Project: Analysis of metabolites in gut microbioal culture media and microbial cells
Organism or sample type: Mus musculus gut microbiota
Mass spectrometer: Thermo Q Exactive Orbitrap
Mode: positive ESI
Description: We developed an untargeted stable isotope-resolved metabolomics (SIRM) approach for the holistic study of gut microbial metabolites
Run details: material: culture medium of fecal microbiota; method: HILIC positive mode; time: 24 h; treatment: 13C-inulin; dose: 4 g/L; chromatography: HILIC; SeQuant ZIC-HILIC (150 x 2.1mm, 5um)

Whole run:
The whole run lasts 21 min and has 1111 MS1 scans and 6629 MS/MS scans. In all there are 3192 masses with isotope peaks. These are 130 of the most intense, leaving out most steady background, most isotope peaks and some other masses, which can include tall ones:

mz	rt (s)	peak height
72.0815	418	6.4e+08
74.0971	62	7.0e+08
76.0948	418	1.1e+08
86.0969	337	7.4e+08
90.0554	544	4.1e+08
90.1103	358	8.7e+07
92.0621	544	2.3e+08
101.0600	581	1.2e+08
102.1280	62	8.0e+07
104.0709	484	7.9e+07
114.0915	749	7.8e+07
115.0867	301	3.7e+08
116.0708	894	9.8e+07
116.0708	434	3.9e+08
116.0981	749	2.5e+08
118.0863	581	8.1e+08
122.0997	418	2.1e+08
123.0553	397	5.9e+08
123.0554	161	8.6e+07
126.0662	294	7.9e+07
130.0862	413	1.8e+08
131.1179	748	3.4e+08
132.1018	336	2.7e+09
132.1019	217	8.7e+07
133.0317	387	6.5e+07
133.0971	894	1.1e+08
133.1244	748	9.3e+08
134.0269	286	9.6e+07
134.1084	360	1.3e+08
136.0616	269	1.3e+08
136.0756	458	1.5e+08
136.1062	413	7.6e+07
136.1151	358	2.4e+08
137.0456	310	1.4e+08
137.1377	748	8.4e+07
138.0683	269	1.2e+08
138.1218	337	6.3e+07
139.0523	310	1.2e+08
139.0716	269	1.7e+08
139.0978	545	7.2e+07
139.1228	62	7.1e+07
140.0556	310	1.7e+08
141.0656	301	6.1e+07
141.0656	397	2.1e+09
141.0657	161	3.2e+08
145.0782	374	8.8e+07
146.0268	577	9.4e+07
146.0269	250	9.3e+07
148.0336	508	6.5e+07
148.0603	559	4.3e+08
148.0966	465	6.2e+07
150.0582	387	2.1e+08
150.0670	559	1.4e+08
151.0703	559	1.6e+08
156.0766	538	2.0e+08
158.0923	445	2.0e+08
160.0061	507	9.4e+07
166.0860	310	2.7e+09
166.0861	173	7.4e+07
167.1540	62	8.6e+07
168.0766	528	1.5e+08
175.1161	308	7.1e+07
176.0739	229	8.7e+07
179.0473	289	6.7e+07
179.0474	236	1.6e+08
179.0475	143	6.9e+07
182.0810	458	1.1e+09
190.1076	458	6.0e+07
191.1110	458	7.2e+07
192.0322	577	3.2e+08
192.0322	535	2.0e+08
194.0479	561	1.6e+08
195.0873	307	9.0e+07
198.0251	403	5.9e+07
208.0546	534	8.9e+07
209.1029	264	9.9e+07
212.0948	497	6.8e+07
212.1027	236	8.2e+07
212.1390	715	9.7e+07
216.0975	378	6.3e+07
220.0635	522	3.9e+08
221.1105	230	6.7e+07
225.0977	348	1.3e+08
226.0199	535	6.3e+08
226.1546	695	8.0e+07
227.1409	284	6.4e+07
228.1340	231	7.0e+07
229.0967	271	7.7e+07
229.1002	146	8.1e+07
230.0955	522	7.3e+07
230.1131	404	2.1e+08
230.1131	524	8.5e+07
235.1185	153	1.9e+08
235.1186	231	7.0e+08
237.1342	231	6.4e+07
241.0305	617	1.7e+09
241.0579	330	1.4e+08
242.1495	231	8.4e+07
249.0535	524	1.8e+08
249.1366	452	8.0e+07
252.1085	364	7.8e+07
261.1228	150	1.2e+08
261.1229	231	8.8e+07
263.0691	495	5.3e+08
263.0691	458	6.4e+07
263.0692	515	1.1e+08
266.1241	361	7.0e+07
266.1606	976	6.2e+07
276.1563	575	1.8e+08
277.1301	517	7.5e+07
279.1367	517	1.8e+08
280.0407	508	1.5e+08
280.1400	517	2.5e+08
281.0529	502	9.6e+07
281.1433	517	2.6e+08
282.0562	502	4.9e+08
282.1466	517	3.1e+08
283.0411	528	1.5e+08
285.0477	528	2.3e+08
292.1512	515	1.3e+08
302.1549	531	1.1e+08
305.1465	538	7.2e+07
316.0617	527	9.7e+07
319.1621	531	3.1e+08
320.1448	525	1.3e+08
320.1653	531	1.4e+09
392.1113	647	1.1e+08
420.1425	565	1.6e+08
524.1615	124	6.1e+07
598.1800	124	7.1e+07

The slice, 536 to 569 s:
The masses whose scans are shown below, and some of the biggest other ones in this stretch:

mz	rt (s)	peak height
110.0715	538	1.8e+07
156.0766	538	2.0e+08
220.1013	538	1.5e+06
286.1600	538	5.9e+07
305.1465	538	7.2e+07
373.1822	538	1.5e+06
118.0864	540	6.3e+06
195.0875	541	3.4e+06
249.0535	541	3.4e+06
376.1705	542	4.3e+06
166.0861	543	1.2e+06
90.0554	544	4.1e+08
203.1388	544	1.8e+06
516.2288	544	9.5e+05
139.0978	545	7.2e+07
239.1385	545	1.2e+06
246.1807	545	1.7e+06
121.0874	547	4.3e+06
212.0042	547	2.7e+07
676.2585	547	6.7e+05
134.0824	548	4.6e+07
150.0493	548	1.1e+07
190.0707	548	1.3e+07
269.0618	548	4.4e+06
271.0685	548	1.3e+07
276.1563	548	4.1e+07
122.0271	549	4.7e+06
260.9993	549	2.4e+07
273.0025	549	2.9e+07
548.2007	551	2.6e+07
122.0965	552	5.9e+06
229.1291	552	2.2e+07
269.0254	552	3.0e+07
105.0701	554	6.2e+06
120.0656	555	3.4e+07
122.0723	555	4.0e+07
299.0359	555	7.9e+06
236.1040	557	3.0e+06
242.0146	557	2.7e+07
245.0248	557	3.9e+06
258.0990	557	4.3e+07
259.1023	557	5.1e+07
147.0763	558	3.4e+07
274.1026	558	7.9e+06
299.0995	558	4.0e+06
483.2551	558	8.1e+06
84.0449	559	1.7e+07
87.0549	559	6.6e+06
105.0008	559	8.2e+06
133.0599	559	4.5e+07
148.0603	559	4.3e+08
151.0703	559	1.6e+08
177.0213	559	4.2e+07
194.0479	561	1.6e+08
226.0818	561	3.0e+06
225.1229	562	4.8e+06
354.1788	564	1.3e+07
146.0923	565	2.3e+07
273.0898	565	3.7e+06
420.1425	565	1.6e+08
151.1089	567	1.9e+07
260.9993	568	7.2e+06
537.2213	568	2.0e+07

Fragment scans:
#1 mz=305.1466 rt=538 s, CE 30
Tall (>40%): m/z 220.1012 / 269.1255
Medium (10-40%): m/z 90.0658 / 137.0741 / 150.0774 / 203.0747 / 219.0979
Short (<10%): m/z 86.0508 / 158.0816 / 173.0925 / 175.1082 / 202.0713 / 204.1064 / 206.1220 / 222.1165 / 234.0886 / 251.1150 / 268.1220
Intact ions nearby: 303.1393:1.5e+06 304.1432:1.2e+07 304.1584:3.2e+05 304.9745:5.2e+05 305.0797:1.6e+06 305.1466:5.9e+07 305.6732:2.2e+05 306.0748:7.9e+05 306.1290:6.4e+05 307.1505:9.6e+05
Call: Mass differences fit 2 H2O to 269.1255. Low-mass fragments fit 173.0925 C7H13N2O3+, 158.0816 C7H12NO3+, 150.0774 C6H8N5+.

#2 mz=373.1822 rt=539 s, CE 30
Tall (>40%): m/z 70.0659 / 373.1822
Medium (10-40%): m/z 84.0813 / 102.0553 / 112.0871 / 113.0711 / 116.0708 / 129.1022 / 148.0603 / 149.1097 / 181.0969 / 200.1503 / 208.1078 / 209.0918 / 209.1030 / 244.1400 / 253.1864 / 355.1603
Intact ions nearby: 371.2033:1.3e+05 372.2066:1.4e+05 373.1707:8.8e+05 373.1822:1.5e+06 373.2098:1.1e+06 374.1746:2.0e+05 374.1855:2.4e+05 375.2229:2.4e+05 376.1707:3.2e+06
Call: Mass differences fit C5H7NO3 to 244.1400. Low-mass fragments fit 129.1022 C6H13N2O+, 116.0708 C5H10NO2+, 113.0711 C5H9N2O+, 112.0871 C5H10N3+, 102.0553 C4H8NO2+, 84.0813 C5H10N+. Commonly read as 84.0813 (lysine or pipecolate immonium), though other structures fit. The spectrum may be mixed.

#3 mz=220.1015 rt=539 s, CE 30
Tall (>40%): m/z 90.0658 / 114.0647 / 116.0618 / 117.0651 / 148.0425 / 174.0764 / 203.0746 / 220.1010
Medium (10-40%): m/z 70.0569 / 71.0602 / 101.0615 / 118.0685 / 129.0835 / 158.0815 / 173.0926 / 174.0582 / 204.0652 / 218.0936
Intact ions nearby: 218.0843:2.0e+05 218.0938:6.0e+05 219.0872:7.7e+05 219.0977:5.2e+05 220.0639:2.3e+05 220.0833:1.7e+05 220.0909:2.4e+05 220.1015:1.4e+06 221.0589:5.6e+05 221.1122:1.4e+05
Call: Mass differences fit NH3 to 203.0746. Low-mass fragments fit 158.0815 C7H12NO3+.

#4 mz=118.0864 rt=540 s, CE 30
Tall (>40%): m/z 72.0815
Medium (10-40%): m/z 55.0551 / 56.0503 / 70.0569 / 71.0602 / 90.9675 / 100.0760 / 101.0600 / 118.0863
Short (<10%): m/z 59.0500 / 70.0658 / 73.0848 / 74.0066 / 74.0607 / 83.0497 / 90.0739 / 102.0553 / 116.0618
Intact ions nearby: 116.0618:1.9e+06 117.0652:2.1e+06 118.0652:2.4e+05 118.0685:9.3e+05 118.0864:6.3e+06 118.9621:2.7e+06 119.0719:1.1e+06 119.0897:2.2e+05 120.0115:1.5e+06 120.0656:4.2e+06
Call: Ion formula C5H12NO2+; adduct and structure open.
Peak formulas, by exact mass: 55.0551 C4H7+ loss of CH5NO2; 56.0503 C3H6N+ loss of C2H6O2; 70.0658 C4H8N+ loss of CH4O2; 72.0815 C4H10N+ loss of CH2O2; 74.0607 C3H8NO+ loss of C2H4O; 83.0497 C5H7O+ loss of H2O + NH3; 100.0760 C5H10NO+ loss of H2O; 101.0600 C5H9O2+ loss of NH3; 118.0863 precursor

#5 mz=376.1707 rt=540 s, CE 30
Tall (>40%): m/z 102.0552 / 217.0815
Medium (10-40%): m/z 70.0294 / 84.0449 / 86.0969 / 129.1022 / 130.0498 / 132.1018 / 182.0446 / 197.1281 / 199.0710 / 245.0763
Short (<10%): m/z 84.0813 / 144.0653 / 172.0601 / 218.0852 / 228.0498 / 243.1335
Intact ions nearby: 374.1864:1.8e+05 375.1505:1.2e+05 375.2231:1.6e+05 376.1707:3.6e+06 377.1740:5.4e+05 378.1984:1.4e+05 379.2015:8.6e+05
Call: Likely formula C15H25N3O8 ([M+H]+, ion C15H26N3O8+).
Possible structures for C15H25N3O8 [M+H]+ (probability): Asp-Glu-Ile, CCC(C)C(NC(=O)C(CCC(=O)O)NC(=O)C(N)CC(=O)O)C(=O)O 0.09; Asp-Glu-Leu, CC(C)CC(NC(=O)C(CCC(=O)O)NC(=O)C(N)CC(=O)O)C(=O)O 0.08; not listed 0.83
Peak formulas, by exact mass: 70.0294 C3H4NO+; 84.0449 C4H6NO+; 84.0813 C5H10N+; 86.0969 C5H12N+; 102.0552 C4H8NO2+; 129.1022 C6H13N2O+; 130.0498 C5H8NO3+; 132.1018 C6H14NO2+; 144.0653 C6H10NO3+; 172.0601 C7H10NO4+; 182.0446 C8H8NO4+; 197.1281 C10H17N2O2+; 199.0710 C8H11N2O4+; 217.0815 C8H13N2O5+; 228.0498 C9H10NO6+; 243.1335 C11H19N2O4+; 245.0763 C9H13N2O6+

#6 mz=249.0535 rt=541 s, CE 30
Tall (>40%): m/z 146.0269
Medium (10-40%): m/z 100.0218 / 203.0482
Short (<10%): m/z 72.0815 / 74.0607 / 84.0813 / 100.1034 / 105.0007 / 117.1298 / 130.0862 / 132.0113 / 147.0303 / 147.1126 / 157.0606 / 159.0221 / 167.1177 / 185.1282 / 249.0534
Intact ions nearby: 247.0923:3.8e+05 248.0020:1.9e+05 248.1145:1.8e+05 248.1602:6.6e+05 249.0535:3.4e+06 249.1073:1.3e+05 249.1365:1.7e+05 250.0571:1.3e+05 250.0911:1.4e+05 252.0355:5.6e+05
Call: Likely formula C8H12N2O5S ([M+H]+, ion C8H13N2O5S+).
Possible structures for C8H12N2O5S [M+H]+ (probability): CC1(C(=O)NCC(=O)O)NC(C(=O)O)CS1 (in silico) 0.16; O=C(O)CNC(=O)C1CSCC(C(=O)O)N1 (in silico) 0.03; not listed 0.81
Peak formulas, by exact mass: 72.0815 C4H10N+; 84.0813 C5H10N+; 100.0218 C4H6NS+; 132.0113 C4H6NO2S+; 146.0269 C5H8NO2S+; 157.0606 C6H9N2O3+ loss of C2H4O2S; 203.0482 C7H11N2O3S+ loss of CH2O2; 249.0534 precursor

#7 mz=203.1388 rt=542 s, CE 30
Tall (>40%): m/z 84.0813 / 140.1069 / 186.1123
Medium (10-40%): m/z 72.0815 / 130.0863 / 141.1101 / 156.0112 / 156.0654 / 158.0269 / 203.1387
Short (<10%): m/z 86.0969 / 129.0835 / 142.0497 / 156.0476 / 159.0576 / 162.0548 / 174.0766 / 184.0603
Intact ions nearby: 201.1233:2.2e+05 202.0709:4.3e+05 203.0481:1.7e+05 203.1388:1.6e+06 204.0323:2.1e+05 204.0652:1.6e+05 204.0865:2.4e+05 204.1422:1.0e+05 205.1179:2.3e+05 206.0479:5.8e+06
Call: Likely formula C9H18N2O3 ([M+H]+, ion C9H19N2O3+). Class: Carboxylic acids and derivatives.
Possible structures for C9H18N2O3 [M+H]+ (probability): N6-Propionyl-lysine, CCC(=O)NCCCCC(N)C(=O)O 0.13; 6-amino-2-(propanoylamino)hexanoic acid, CCC(=O)NC(CCCCN)C(=O)O (in silico) 0.04; not listed 0.83
Peak formulas, by exact mass: 72.0815 C4H10N+; 84.0813 C5H10N+; 86.0969 C5H12N+; 130.0863 C6H12NO2+ loss of C3H7NO; 140.1069 C8H14NO+ loss of CH5NO2; 186.1123 C9H16NO3+ loss of NH3; 203.1387 precursor

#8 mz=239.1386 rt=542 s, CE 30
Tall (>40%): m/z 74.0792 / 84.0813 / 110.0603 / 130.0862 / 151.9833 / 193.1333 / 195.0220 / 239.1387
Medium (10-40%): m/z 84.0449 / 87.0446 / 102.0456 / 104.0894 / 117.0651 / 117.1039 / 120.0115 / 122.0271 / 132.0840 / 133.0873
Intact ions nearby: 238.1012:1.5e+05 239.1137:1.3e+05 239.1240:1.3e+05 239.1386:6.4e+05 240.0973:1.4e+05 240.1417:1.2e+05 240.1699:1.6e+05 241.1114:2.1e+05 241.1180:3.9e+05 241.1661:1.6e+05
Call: Ion formula probably C12H19N2O3+.
Possible structures for C12H18N2O3 [M+H]+ (probability): 2-amino-6-(2-methyl-4-oxopyridin-1-yl)hexanoic acid, Cc1cc(=O)ccn1CCCCC(N)C(=O)O 0.15; phenyl 2-amino-6-(hydroxyamino)hexanoate, NC(CCCCNO)C(=O)Oc1ccccc1 0.05; not listed 0.80
Peak formulas, by exact mass: 84.0449 C4H6NO+; 84.0813 C5H10N+; 87.0446 C4H7O2+; 102.0456 C8H6+•; 110.0603 C6H8NO+; 117.0651 C4H9N2O2+; 130.0862 C6H12NO2+; 193.1333 C11H17N2O+ loss of CH2O2; 239.1387 precursor

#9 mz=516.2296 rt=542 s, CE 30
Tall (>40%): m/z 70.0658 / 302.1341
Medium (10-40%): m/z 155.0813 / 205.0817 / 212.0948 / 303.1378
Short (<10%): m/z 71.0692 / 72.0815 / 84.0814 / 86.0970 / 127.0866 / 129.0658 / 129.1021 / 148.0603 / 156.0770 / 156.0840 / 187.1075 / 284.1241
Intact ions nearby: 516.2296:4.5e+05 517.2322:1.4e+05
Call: Low-mass fragments fit 155.0813 C7H11N2O2+, 129.1021 C6H13N2O+, 70.0658 C4H8N+. Commonly read as 70.0658 (proline immonium), though other structures fit.

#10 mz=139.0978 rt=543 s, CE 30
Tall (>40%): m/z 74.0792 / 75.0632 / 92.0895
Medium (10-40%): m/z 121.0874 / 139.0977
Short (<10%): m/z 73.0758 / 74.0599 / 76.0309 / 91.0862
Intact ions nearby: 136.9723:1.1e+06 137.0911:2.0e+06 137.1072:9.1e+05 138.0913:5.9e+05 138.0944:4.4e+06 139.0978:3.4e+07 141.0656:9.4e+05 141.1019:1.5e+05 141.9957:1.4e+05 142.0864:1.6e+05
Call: Mass differences fit H2O to 121.0874. Low-mass fragments fit 74.0599 C3H8NO+.

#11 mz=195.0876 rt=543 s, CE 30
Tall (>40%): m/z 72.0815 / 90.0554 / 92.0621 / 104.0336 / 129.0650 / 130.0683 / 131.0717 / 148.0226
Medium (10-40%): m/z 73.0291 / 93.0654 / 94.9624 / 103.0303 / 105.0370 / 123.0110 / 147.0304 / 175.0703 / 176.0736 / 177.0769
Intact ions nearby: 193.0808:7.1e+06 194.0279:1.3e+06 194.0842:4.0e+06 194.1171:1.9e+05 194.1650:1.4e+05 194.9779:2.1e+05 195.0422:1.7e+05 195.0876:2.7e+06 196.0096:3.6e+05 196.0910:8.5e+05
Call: Mass differences fit H2O to 177.0769, CH2O2 + H2O to 131.0717. Low-mass fragments fit 90.0554 C3H8NO2+, 73.0291 C3H5O2+, 72.0815 C4H10N+.

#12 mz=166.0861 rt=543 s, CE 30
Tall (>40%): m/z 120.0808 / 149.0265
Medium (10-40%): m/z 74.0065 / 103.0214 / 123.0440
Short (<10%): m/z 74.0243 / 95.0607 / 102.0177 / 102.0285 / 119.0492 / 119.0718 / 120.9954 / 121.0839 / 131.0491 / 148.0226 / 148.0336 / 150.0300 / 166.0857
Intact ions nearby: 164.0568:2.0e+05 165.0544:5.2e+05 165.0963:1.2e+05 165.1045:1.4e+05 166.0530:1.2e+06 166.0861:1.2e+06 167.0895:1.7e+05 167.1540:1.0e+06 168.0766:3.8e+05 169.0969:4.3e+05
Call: Likely formula C9H11NO2 ([M+H]+, ion C9H12NO2+).
Peak formulas, by exact mass: 74.0243 C2H4NO2+ loss of C7H8; 120.0808 C8H10N+ loss of CH2O2; 123.0440 C7H7O2+ loss of C2H5N; 166.0857 precursor

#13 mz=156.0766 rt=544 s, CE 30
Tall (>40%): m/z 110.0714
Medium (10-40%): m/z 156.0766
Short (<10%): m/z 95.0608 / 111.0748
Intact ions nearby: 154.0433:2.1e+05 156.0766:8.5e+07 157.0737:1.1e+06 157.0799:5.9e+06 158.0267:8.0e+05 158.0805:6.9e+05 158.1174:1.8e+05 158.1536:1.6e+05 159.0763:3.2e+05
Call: histidine, NC(Cc1c[nH]cn1)C(=O)O; C6H9N3O2, [M+H]+. No standard was run. Class: Carboxylic acids and derivatives.
Possible structures for C6H9N3O2 [M+H]+ (probability): histidine, NC(Cc1c[nH]cn1)C(=O)O 0.91; not listed 0.09
Peak formulas, by exact mass: 95.0608 C5H7N2+ loss of CH3NO2; 110.0714 C5H8N3+ histidine immonium; 156.0766 precursor

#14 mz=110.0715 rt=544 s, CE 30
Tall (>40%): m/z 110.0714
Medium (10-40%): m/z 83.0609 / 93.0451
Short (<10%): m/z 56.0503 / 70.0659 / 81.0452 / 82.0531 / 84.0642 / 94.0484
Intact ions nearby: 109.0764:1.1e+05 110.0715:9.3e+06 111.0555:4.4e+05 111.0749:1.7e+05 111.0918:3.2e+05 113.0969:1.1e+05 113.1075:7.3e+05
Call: Elutes with scan 13, whose fragments include this mass, so it may be a piece formed before the scan. Going by this scan only: Ion formula C5H8N3+; adduct and structure open. May be an in-source fragment.
Peak formulas, by exact mass: 56.0503 C3H6N+ loss of C2H2N2; 81.0452 C4H5N2+ loss of CH3N; 83.0609 C4H7N2+ loss of HCN; 93.0451 C5H5N2+ loss of NH3; 110.0714 precursor

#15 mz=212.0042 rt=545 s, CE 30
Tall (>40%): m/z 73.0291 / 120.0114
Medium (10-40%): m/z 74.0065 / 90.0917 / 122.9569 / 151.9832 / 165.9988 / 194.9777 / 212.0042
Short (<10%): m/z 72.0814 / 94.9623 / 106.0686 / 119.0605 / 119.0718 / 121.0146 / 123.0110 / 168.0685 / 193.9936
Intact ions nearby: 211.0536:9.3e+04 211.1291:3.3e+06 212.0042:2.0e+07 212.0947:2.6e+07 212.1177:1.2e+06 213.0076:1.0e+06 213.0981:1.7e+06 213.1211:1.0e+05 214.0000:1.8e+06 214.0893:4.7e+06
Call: Likely formula C5H9NO4S2 ([M+H]+, ion C5H10NO4S2+). Class: Carboxylic acids and derivatives.
Possible structures for C5H9NO4S2 [M+H]+ (probability): 2-amino-3-(carboxymethyldisulfanyl)propanoic acid, NC(CSSCC(=O)O)C(=O)O 0.40; 2-amino-3-(methoxycarbonyldisulfanyl)propanoic acid, COC(=O)SSCC(N)C(=O)O 0.10; not listed 0.50
Peak formulas, by exact mass: 73.0291 C3H5O2+; 74.0065 C2H4NS+; 94.9623 CH3OS2+; 120.0114 C3H6NO2S+ loss of C2H4O2S; 122.9569 C2H3O2S2+ loss of C3H7NO2; 123.0110 C3H7O3S+ loss of C2H3NOS; 151.9832 C3H6NO2S2+ loss of C2H4O2; 165.9988 C4H8NO2S2+ loss of CH2O2; 194.9777 C5H7O4S2+ loss of NH3; 212.0042 precursor

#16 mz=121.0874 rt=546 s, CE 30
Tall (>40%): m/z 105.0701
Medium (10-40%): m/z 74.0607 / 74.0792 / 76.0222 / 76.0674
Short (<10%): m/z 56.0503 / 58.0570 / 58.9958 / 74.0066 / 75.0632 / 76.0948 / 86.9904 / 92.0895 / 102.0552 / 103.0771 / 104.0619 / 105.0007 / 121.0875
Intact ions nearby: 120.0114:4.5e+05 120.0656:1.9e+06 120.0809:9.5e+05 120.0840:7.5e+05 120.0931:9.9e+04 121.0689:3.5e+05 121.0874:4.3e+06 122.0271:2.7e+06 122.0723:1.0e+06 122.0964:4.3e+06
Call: Mass differences fit CH3NO to 76.0674. Low-mass fragments fit 105.0701 C8H9+.

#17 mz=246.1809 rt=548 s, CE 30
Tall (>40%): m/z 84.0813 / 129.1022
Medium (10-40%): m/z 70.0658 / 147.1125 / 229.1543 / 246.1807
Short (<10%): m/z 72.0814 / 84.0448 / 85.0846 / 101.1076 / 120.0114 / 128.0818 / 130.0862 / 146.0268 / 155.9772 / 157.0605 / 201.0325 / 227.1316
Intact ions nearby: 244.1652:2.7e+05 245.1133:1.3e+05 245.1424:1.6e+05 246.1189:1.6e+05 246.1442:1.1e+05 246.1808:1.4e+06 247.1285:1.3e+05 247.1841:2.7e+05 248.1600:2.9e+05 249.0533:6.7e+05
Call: Likely formula C11H23N3O3 ([M+H]+, ion C11H24N3O3+). Class: Carboxylic acids and derivatives.
Peak formulas, by exact mass: 70.0658 C4H8N+; 72.0814 C4H10N+; 84.0813 C5H10N+; 101.1076 C5H13N2+; 128.0818 C5H10N3O+; 129.1022 C6H13N2O+; 130.0862 C6H12NO2+; 147.1125 C6H15N2O2+ loss of C5H9NO; 229.1543 C11H21N2O3+ loss of NH3; 246.1807 precursor

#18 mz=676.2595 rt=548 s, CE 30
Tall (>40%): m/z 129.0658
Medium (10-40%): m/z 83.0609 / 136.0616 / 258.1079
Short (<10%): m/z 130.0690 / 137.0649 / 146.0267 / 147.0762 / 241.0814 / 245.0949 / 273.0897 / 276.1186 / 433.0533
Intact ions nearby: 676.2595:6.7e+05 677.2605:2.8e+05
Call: Low-mass fragments fit 147.0762 C5H11N2O3+, 136.0616 C5H6N5+, 129.0658 C5H9N2O2+, 83.0609 C4H7N2+.

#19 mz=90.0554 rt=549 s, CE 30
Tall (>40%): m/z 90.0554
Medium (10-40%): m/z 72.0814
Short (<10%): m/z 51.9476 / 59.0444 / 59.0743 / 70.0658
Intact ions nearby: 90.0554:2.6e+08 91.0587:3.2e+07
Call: Not annotated.

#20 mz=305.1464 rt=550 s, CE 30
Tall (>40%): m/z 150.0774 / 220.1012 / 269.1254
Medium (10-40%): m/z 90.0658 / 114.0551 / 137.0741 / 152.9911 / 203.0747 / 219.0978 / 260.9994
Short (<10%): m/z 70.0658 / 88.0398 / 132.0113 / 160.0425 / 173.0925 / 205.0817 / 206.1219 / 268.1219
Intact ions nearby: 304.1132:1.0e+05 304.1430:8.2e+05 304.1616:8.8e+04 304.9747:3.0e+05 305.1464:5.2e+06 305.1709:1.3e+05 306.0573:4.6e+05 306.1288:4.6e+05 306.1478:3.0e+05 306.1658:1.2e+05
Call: Mass differences fit 2 H2O to 269.1254. Low-mass fragments fit 173.0925 C7H13N2O3+, 150.0774 C6H8N5+, 114.0551 C5H8NO2+, 88.0398 C3H6NO2+, 70.0658 C4H8N+.

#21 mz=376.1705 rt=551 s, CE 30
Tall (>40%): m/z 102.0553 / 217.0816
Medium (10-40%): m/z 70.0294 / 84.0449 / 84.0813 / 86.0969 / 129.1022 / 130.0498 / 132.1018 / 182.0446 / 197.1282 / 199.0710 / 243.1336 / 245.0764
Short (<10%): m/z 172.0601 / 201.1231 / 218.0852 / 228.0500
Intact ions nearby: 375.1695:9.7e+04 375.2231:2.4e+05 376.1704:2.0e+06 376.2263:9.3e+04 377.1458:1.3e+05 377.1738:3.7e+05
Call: Likely formula C15H25N3O8 ([M+H]+, ion C15H26N3O8+).
Possible structures for C15H25N3O8 [M+H]+ (probability): Asp-Glu-Ile, CCC(C)C(NC(=O)C(CCC(=O)O)NC(=O)C(N)CC(=O)O)C(=O)O 0.09; Asp-Glu-Leu, CC(C)CC(NC(=O)C(CCC(=O)O)NC(=O)C(N)CC(=O)O)C(=O)O 0.08; not listed 0.83
Peak formulas, by exact mass: 70.0294 C3H4NO+; 84.0449 C4H6NO+; 84.0813 C5H10N+; 86.0969 C5H12N+; 102.0553 C4H8NO2+; 129.1022 C6H13N2O+; 130.0498 C5H8NO3+; 132.1018 C6H14NO2+; 172.0601 C7H10NO4+; 182.0446 C8H8NO4+; 197.1282 C10H17N2O2+; 199.0710 C8H11N2O4+; 201.1231 C9H17N2O3+; 217.0816 C8H13N2O5+; 228.0500 C9H10NO6+; 243.1336 C11H19N2O4+; 245.0764 C9H13N2O6+

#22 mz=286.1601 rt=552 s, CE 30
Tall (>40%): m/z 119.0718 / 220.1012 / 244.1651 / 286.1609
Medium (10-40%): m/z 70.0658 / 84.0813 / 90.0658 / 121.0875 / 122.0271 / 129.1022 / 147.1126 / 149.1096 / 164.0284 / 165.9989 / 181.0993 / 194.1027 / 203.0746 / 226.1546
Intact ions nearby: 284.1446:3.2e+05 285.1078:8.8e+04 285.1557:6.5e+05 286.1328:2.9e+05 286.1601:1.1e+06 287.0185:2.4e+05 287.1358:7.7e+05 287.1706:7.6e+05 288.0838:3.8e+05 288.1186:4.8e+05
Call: Low-mass fragments fit 147.1126 C6H15N2O2+, 129.1022 C6H13N2O+, 84.0813 C5H10N+, 70.0658 C4H8N+. Commonly read as 84.0813 (lysine or pipecolate immonium), 70.0658 (proline immonium), though other structures fit.

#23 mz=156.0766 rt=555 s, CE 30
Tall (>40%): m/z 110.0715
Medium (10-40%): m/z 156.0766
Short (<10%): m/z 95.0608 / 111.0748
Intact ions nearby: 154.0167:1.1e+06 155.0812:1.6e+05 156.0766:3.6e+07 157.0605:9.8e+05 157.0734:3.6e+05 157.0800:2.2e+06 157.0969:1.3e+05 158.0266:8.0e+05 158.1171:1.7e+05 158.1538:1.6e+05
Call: histidine, NC(Cc1c[nH]cn1)C(=O)O; C6H9N3O2, [M+H]+. No standard was run.
Possible structures for C6H9N3O2 [M+H]+ (probability): histidine, NC(Cc1c[nH]cn1)C(=O)O 0.91; not listed 0.09
Peak formulas, by exact mass: 95.0608 C5H7N2+ loss of CH3NO2; 110.0715 C5H8N3+ histidine immonium; 156.0766 precursor

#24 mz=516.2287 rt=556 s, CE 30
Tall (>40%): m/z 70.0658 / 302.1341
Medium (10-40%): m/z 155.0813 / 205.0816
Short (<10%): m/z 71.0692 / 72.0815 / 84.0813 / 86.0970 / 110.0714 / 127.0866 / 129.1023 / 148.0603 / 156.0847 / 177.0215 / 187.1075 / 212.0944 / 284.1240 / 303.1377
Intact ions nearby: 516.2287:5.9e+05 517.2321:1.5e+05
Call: Low-mass fragments fit 155.0813 C7H11N2O2+, 127.0866 C6H11N2O+, 70.0658 C4H8N+. Commonly read as 70.0658 (proline immonium), though other structures fit.

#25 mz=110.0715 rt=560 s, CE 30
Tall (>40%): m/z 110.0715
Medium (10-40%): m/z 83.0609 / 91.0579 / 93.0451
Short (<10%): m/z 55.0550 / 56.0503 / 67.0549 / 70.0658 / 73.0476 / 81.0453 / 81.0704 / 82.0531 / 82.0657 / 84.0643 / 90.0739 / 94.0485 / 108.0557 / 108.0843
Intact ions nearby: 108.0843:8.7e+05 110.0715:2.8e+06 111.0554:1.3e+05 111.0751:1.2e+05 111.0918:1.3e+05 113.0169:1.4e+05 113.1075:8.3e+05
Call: This mass peaks at the same time as that of scan 13, which has this ion among its fragments, so it may be a piece broken off in the ion source. Without that clue: Likely formula C5H7N3 ([M+H]+, ion C5H8N3+).
Peak formulas, by exact mass: 56.0503 C3H6N+ loss of C2H2N2; 70.0658 C4H8N+ loss of CN2; 81.0453 C4H5N2+ loss of CH3N; 83.0609 C4H7N2+ loss of HCN; 93.0451 C5H5N2+ loss of NH3; 110.0715 precursor

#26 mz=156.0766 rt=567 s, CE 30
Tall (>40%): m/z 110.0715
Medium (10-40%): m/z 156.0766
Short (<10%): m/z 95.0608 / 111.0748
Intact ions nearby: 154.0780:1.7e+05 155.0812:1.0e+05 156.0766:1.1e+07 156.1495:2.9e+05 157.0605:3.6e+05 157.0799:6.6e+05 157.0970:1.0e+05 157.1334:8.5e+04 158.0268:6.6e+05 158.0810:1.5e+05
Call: Ion formula C6H10N3O2+; adduct and structure open. Class: Carboxylic acids and derivatives.
Peak formulas, by exact mass: 95.0608 C5H7N2+ loss of CH3NO2; 110.0715 C5H8N3+ loss of CH2O2; 156.0766 precursor

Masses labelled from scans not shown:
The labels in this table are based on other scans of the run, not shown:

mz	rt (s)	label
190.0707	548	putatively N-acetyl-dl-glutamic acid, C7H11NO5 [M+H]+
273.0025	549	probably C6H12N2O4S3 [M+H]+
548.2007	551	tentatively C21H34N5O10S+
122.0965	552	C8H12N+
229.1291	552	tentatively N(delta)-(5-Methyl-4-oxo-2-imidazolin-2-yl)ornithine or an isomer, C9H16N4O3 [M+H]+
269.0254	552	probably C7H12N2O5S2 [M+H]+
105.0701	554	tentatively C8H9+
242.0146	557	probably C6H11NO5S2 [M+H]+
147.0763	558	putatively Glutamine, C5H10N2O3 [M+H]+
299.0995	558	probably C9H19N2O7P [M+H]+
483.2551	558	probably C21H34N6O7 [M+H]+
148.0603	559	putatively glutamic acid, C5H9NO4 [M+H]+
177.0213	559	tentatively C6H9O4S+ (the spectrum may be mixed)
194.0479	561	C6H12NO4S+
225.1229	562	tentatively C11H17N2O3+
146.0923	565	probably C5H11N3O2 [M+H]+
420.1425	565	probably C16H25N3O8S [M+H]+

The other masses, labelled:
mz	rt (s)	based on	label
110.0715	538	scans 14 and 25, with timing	C5H8N3+, probably an in-source fragment of the molecule that gives 156.0766 (histidine)
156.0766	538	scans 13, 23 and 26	histidine, C6H9N3O2 [M+H]+
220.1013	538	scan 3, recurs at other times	unassigned (perhaps background, or a peak's tail)
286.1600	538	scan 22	unassigned
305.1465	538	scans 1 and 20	unassigned
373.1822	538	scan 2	unassigned
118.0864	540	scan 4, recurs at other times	C5H12NO2+ (perhaps background, or a peak's tail)
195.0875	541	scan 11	unassigned
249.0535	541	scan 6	probably C8H12N2O5S [M+H]+
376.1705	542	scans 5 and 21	probably C15H25N3O8 [M+H]+
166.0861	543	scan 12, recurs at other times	probably C9H11NO2 [M+H]+ (perhaps background, or a peak's tail)
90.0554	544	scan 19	unassigned
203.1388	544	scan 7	probably C9H18N2O3 [M+H]+
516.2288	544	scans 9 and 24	unassigned
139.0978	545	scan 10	unassigned
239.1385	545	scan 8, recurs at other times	tentatively C12H19N2O3+ (perhaps background, or a peak's tail)
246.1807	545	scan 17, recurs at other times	probably C11H23N3O3 [M+H]+ (perhaps background, or a peak's tail)
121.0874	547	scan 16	unassigned
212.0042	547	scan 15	probably C5H9NO4S2 [M+H]+
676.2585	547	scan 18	unassigned
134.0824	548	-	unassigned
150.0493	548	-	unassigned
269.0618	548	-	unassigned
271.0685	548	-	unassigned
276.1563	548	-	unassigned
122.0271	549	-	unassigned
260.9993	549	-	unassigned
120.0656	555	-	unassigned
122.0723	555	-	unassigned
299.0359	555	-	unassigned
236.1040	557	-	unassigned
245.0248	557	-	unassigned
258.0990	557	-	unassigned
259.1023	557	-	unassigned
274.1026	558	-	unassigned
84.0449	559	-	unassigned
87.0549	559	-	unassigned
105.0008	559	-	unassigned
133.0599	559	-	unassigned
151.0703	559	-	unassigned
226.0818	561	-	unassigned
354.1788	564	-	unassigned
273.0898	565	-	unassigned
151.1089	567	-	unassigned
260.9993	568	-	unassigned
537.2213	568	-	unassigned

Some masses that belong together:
- At 538 s, 2 masses probably come from one molecule, histidine (C6H9N3O2): 156.0766 [M+H]+ and 110.0715 fragment.